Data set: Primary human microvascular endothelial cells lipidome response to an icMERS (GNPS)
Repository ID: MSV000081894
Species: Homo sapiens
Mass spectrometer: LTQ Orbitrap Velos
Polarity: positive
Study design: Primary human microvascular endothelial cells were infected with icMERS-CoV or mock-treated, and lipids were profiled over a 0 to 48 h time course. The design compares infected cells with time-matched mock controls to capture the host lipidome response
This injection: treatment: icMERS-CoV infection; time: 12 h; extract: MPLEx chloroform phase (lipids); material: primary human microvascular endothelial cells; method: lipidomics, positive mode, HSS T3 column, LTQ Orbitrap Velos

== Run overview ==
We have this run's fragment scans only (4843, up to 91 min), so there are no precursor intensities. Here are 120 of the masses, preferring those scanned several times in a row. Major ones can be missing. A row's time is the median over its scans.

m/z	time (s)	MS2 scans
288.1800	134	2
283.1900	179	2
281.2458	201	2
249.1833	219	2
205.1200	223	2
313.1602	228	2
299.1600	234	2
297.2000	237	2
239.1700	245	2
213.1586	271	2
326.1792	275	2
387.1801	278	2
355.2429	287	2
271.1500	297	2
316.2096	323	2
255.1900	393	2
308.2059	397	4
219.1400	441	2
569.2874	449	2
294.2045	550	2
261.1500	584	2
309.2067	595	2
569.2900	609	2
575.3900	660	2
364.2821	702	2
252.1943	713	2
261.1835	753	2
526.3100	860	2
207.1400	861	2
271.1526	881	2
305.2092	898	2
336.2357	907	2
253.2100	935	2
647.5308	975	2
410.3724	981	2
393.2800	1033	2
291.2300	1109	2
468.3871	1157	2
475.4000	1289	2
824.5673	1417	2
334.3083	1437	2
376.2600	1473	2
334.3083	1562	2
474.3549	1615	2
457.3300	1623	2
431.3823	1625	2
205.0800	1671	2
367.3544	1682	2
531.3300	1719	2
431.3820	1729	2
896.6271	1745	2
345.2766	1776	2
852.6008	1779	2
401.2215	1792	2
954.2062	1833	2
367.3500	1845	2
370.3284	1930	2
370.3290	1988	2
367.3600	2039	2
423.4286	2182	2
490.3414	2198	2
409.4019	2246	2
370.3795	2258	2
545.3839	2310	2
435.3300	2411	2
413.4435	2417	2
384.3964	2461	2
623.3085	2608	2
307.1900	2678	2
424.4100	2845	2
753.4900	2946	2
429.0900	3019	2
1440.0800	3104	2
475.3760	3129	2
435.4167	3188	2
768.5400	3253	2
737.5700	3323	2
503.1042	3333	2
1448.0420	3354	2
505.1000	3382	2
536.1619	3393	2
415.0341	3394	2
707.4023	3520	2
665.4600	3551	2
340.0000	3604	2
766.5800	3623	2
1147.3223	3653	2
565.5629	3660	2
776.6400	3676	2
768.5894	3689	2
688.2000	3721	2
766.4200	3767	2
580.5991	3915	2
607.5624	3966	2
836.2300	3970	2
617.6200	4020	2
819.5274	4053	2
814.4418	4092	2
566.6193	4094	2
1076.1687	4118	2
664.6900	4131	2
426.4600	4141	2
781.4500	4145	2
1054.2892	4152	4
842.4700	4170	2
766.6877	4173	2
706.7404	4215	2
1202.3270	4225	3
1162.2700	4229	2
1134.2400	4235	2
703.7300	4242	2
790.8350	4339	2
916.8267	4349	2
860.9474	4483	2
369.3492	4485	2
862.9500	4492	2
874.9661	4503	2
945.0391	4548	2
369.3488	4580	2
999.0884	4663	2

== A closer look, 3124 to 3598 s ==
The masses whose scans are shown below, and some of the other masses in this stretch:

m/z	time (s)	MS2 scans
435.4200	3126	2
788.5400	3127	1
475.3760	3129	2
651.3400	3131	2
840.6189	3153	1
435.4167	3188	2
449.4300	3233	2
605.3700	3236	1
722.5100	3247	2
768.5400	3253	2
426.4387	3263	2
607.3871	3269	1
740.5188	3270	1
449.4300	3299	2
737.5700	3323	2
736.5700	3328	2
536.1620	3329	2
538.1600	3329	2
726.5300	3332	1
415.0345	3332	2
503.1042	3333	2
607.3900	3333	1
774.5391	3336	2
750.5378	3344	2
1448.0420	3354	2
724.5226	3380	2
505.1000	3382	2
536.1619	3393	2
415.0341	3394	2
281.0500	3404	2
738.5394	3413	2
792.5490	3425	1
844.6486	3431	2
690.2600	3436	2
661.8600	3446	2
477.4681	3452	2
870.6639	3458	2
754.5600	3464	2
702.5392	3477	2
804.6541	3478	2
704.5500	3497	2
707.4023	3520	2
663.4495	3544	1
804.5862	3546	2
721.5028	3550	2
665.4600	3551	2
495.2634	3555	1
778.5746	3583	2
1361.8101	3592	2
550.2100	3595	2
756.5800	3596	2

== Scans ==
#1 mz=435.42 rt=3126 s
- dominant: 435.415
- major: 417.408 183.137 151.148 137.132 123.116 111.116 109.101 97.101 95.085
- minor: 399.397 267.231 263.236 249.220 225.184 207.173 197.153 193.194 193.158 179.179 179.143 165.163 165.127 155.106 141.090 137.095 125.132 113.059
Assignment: Fragments with one fitting formula: 165.163 C12H21+, 165.127 C11H17O+, 155.106 C9H15O2+, 151.148 C11H19+, 141.090 C8H13O2+, 137.132 C10H17+, 137.095 C9H13O+, 125.132 C9H17+, 123.116 C9H15+, 113.059 C6H9O2+, 111.116 C8H15+, 109.101 C8H13+, 97.101 C7H13+, 95.085 C7H11+. No confident formula. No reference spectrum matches.

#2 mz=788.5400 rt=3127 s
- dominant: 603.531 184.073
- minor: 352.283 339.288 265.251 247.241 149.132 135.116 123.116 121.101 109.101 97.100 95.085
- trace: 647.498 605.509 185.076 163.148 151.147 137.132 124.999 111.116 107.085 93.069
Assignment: Level 3: PS 36:2 | C42H78NO10P | [M+H]+. Only the total of carbons and double bonds is known.
Peak formulas, by exact mass:
- 95.085 = C7H11+
- 97.100 = C7H13+
- 109.101 = C8H13+
- 121.101 = C9H13+
- 123.116 = C9H15+
- 135.116 = C10H15+
- 149.132 = C11H17+
- 247.241 = C18H31+
- 265.251 = C18H33O+
- 339.288 = C21H39O3+
- 352.283 = C21H38NO3+
- 603.531 = C39H71O4+

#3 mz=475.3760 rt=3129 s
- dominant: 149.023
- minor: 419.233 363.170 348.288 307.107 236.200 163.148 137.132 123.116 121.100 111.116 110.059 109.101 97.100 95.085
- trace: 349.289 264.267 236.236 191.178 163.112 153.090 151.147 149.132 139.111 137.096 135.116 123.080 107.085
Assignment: Fragments with one fitting formula: 163.148 C12H19+, 137.132 C10H17+, 123.116 C9H15+, 121.100 C9H13+, 111.116 C8H15+, 110.059 C6H8NO+, 109.101 C8H13+, 97.100 C7H13+, 95.085 C7H11+. No confident formula. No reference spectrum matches.

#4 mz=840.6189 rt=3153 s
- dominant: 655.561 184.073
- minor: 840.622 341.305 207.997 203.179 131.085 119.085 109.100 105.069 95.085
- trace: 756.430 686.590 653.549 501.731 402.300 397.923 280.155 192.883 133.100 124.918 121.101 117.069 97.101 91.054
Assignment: Fragments with one fitting formula: 131.085 C10H11+, 119.085 C9H11+, 109.100 C8H13+, 105.069 C8H9+, 95.085 C7H11+. No confident formula. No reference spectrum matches.

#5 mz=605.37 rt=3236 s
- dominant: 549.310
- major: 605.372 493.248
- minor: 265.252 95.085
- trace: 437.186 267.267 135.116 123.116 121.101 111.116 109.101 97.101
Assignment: Fragments with one fitting formula: 95.085 C7H11+. No confident formula. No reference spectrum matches.

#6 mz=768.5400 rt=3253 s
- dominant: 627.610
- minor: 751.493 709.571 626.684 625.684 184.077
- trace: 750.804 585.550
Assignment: Best ion formula, uncertain: C43H77NO8P+. The selected precursor is its M+2 isotope peak.

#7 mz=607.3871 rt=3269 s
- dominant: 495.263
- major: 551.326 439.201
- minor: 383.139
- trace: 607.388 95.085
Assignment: No confident formula. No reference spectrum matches.

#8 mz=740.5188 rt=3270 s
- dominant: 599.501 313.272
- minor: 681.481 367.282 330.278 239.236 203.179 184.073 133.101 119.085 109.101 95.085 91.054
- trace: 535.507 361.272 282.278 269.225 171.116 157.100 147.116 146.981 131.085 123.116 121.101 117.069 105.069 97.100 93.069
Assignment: Fragments with one fitting formula: 133.101 C10H13+, 119.085 C9H11+, 109.101 C8H13+, 95.085 C7H11+, 91.054 C7H7+. No confident formula. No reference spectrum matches.

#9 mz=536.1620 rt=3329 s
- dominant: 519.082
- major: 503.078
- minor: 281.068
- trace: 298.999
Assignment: Likely siloxane background ion. A better scan would help confirm this.

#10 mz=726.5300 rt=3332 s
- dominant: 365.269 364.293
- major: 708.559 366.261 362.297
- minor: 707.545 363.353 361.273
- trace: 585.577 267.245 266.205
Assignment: Best ion formula, uncertain: C41H75NO7P+. Likely class: Glycerophospholipids. The selected precursor is its M+2 isotope peak.

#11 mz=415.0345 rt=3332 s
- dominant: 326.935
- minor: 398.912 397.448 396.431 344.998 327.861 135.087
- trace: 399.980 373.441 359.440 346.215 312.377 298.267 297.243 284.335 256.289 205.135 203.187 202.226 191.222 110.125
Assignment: Likely inorganic or metal-containing ion. A better scan would help confirm this.

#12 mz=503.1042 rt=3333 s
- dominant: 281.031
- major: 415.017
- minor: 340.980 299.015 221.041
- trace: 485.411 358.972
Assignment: Likely siloxane background ion. A better scan would help confirm this.

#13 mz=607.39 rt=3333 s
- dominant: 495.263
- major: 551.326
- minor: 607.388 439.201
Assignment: No confident formula. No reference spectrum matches.

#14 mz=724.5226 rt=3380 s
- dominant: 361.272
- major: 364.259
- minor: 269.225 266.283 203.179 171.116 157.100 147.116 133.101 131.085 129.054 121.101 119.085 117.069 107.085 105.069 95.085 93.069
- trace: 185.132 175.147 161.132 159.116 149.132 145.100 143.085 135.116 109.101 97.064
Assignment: [M+H]+ of PE O-36:5, C41H74NO7P; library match, given at the level the spectrum supports. Belongs to ether phosphatidylethanolamine.
Peak formulas, by exact mass:
- 93.069 = C7H9+
- 95.085 = C7H11+
- 97.064 = C6H9O+
- 105.069 = C8H9+
- 107.085 = C8H11+
- 109.101 = C8H13+
- 117.069 = C9H9+
- 119.085 = C9H11+
- 121.101 = C9H13+
- 129.054 = C6H9O3+
- 131.085 = C10H11+
- 133.101 = C10H13+
- 135.116 = C10H15+
- 143.085 = C11H11+
- 145.100 = C11H13+
- 147.116 = C11H15+
- 149.132 = C11H17+
- 157.100 = C12H13+
- 159.116 = C12H15+
- 161.132 = C12H17+
- 171.116 = C13H15+
- 175.147 = C13H19+
- 185.132 = C14H17+
- 203.179 = C15H23+
- 266.283 = C18H36N+
- 269.225 = C20H29+
- 361.272 = C23H37O3+
- 364.259 = C18H39NO4P+

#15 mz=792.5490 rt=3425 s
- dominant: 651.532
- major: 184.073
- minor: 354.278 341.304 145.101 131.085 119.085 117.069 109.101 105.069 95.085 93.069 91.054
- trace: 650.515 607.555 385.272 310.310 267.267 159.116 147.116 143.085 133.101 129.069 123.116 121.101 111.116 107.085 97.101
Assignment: Fragments with one fitting formula: 145.101 C11H13+, 131.085 C10H11+, 119.085 C9H11+, 117.069 C9H9+, 109.101 C8H13+, 105.069 C8H9+, 95.085 C7H11+, 93.069 C7H9+, 91.054 C7H7+. No confident formula. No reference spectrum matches.

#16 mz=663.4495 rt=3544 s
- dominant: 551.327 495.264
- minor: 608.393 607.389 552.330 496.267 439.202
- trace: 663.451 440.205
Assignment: Neutral formula C42H63O4P ([M+H]+); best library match Tris(2,4-di-tert-butylphenyl)phosphate, SMILES CC(C)(C)c1ccc(OP(=O)(Oc2ccc(C(C)(C)C)cc2C(C)(C)C)Oc2ccc(C(C)(C)C)cc2C(C)(C)C)c(C(C)(C)C)c1. Isomers are not excluded. Belongs to Organic phosphoric acids and derivatives.
Peak formulas, by exact mass:
- 439.202 = C26H32O4P+
- 495.264 = C30H40O4P+
- 551.327 = C34H48O4P+
- 607.389 = C38H56O4P+
- 663.451 = precursor

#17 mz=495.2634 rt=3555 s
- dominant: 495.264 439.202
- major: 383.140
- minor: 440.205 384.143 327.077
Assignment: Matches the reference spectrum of Tris(tert-butylphenyl) phosphate. Formula C30H39O4P, ion [M+H]+, structure CC(C)(C)c1ccccc1OP(=O)(Oc1ccccc1C(C)(C)C)Oc1ccccc1C(C)(C)C.
Peak formulas, by exact mass:
- 327.077 = C18H16O4P+
- 383.140 = C22H24O4P+
- 439.202 = C26H32O4P+
- 495.264 = precursor

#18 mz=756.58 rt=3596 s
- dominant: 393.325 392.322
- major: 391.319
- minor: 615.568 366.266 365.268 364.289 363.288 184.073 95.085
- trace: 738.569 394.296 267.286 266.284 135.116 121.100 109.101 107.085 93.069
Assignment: Fragments with one fitting formula: 95.085 C7H11+. No confident formula. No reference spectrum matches.

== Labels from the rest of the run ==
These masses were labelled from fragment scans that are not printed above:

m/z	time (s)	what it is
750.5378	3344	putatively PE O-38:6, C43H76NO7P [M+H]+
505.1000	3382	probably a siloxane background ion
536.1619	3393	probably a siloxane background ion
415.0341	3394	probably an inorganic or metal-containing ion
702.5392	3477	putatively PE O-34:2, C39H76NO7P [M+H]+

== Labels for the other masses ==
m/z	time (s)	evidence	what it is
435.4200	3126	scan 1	unassigned
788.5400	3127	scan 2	PS 36:2, C42H78NO10P [M+H]+
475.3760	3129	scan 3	unassigned
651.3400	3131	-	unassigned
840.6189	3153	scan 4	unassigned
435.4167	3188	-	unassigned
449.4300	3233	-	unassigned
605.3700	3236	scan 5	unassigned
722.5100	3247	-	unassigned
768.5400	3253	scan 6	perhaps an isotope peak of C43H77NO8P+
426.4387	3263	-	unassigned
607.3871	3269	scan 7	unassigned
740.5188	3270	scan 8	unassigned
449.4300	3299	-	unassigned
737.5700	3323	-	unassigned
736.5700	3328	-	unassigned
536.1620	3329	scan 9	probably a siloxane background ion
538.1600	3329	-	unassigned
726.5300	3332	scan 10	perhaps an isotope peak of C41H75NO7P+
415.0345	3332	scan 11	probably an inorganic or metal-containing ion
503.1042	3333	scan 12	probably a siloxane background ion
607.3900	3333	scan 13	unassigned
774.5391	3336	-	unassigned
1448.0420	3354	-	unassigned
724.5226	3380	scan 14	putatively PE O-36:5, C41H74NO7P [M+H]+
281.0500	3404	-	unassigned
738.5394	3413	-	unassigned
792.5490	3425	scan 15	unassigned
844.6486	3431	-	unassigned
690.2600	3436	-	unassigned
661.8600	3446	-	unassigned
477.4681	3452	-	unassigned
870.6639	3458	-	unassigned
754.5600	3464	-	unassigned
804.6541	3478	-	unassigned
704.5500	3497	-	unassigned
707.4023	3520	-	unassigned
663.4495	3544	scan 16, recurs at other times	putatively Tris(2,4-di-tert-butylphenyl)phosphate, C42H63O4P [M+H]+, usually a lab contaminant (perhaps background, or a peak's tail)
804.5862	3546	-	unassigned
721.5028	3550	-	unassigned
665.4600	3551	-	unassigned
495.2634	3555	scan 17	putatively Tris(tert-butylphenyl) phosphate, C30H39O4P [M+H]+, usually a lab contaminant
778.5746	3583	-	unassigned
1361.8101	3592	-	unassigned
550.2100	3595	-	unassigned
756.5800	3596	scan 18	unassigned